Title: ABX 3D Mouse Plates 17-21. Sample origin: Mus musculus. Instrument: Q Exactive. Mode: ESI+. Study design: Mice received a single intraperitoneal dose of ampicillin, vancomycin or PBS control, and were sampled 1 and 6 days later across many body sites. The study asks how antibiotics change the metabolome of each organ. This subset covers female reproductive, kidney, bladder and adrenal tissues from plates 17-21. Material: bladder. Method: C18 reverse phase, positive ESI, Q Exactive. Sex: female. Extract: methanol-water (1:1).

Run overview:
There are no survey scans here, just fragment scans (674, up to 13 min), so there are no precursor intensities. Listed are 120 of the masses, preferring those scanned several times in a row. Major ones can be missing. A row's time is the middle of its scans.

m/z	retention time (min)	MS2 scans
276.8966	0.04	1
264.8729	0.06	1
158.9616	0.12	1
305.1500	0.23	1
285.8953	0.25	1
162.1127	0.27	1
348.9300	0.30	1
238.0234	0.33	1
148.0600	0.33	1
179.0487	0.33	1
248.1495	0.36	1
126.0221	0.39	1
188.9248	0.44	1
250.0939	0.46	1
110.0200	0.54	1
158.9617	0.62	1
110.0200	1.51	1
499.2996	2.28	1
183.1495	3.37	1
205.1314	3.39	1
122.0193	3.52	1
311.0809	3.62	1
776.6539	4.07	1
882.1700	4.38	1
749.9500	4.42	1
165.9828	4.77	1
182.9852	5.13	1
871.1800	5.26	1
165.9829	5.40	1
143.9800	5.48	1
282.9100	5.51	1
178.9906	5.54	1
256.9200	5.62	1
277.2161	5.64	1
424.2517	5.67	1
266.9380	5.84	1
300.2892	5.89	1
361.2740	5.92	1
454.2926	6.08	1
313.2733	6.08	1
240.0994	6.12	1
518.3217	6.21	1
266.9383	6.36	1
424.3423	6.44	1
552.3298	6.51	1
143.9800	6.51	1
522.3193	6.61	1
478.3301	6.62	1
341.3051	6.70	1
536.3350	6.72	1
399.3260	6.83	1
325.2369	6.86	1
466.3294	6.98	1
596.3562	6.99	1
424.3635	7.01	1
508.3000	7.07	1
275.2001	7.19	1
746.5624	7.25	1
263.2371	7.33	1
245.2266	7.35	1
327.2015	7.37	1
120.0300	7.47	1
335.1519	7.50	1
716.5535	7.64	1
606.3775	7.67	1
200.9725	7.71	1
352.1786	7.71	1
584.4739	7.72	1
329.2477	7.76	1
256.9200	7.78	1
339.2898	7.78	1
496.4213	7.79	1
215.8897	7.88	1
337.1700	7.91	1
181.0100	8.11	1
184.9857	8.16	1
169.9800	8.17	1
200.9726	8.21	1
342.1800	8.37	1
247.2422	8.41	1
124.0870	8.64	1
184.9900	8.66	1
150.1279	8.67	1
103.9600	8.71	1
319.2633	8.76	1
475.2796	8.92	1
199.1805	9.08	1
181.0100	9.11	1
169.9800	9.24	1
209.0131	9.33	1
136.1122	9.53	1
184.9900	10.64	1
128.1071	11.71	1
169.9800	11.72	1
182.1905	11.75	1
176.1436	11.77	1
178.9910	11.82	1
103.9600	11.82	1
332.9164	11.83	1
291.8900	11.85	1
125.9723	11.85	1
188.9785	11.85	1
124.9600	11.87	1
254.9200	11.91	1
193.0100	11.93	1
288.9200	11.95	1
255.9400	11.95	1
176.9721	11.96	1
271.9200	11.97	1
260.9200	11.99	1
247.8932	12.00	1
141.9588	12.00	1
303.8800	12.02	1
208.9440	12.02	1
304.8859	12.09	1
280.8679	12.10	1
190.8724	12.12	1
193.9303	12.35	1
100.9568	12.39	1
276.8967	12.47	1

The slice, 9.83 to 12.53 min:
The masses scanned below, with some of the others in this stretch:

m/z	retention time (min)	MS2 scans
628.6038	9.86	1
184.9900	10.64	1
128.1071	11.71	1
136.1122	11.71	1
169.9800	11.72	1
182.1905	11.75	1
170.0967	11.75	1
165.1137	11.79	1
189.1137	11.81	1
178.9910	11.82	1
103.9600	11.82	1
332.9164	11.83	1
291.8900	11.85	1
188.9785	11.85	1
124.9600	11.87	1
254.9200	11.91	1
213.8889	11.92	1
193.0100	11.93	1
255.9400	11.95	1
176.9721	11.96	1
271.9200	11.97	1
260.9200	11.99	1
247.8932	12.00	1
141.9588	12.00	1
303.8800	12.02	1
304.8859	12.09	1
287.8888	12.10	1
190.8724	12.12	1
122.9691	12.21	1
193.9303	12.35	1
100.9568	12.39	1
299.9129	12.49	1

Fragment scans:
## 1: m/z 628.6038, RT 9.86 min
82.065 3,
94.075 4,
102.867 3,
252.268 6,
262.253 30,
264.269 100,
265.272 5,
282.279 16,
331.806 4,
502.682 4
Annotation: ceramide; Cer 42:3;O2; C42H79NO3; [M+H-H2O]+. Only the total of carbons and double bonds is known.
Peaks: 252.268: C17H34N+; 262.253: C18H32N+; 264.269: C18H34N+; 282.279: C18H36NO+

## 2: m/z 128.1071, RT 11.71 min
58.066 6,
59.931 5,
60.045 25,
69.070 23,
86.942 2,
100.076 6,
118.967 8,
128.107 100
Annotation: Ion formula C7H14NO+; adduct and structure open.
Ranked candidates for C7H13NO [M+H]+: 0.17 N-cyclopentylacetamide, CC(=O)NC1CCCC1; 0.04 2,4,4-trimethyl-5,6-dihydro-1,3-oxazine, CC1=NC(C)(C)CCO1; 0.79 none of these
Peaks: 58.066: C3H8N+ loss of C4H6O; 60.045: C2H6NO+ loss of C5H8; 69.070: C5H9+ loss of C2H5NO; 100.076: C5H10NO+ loss of C2H4; 128.107: C7H14NO+ (precursor)

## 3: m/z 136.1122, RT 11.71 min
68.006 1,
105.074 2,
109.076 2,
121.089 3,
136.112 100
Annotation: Ion formula C9H14N+; adduct and structure open.

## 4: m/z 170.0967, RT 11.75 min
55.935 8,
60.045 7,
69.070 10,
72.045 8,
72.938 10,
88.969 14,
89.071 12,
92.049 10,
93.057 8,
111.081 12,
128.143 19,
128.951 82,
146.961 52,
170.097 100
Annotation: Ion formula C12H12N+; adduct and structure open. Some main peaks are unassigned, so the spectrum may be mixed.

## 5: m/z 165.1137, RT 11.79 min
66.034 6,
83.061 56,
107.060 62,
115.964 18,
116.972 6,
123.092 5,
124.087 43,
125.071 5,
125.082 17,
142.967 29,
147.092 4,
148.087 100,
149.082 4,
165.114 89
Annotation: Ion formula C8H13N4+; adduct and structure open.
Peaks: 66.034: C4H4N+ loss of C4H9N3; 83.061: C4H7N2+ loss of C4H6N2; 107.060: C6H7N2+ loss of C2H6N2; 123.092: C7H11N2+ loss of CH2N2; 124.087: C6H10N3+ loss of C2H3N; 125.082: C5H9N4+ loss of C3H4; 148.087: C8H10N3+ loss of NH3; 149.082: C7H9N4+ loss of CH4; 165.114: C8H13N4+ (precursor)

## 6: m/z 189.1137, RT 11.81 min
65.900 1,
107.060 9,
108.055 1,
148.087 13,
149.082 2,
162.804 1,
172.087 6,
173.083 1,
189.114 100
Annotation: Ion formula C10H13N4+; adduct and structure open.
Peaks: 107.060: C6H7N2+ loss of C4H6N2; 108.055: C5H6N3+ loss of C5H7N; 148.087: C8H10N3+ loss of C2H3N; 149.082: C7H9N4+ loss of C3H4; 172.087: C10H10N3+ loss of NH3; 173.083: C9H9N4+ loss of CH4; 189.114: C10H13N4+ (precursor)

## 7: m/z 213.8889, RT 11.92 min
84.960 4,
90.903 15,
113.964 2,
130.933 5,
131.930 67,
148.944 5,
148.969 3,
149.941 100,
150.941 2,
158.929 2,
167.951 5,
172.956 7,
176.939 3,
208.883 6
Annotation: Likely inorganic or metal-containing ion.

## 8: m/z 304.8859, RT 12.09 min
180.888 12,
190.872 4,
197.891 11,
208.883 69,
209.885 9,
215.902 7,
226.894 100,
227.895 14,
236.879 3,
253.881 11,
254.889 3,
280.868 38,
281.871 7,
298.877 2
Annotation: Likely inorganic or metal-containing ion.

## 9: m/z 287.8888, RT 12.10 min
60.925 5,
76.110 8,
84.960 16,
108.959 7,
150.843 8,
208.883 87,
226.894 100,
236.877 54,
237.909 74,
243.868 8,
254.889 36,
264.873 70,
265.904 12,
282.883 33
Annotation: Likely inorganic or metal-containing ion.

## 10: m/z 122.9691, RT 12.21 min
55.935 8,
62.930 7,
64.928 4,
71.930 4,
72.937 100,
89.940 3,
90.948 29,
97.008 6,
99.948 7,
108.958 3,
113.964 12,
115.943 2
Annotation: Likely inorganic or metal-containing ion.

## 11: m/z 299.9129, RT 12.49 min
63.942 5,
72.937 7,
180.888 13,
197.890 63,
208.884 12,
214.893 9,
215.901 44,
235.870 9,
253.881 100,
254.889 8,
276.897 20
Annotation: Likely inorganic or metal-containing ion.

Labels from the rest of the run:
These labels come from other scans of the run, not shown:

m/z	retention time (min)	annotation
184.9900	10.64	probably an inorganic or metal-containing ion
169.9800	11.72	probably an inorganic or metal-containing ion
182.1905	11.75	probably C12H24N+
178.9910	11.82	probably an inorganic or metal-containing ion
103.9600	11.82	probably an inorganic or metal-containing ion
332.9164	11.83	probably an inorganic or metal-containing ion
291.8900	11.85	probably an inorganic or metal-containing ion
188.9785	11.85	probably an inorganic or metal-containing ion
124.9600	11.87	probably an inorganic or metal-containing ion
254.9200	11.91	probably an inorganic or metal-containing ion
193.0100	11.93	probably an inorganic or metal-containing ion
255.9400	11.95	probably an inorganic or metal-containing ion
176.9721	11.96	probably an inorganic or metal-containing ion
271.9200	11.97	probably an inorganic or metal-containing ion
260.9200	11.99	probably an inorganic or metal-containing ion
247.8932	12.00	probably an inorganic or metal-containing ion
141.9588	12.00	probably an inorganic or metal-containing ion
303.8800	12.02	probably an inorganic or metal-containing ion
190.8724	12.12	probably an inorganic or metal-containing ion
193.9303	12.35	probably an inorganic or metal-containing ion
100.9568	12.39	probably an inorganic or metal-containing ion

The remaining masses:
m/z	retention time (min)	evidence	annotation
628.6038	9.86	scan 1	Cer 42:3;O2, C42H79NO3 [M+H-H2O]+
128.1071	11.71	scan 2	C7H14NO+
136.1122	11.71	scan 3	probably C9H14N+
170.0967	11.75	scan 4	probably C12H12N+ (the spectrum may be mixed)
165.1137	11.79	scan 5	C8H13N4+
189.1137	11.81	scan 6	C10H13N4+
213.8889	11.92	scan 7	probably an inorganic or metal-containing ion
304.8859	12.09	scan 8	probably an inorganic or metal-containing ion
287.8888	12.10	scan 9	probably an inorganic or metal-containing ion
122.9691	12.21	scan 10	probably an inorganic or metal-containing ion
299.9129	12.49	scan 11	probably an inorganic or metal-containing ion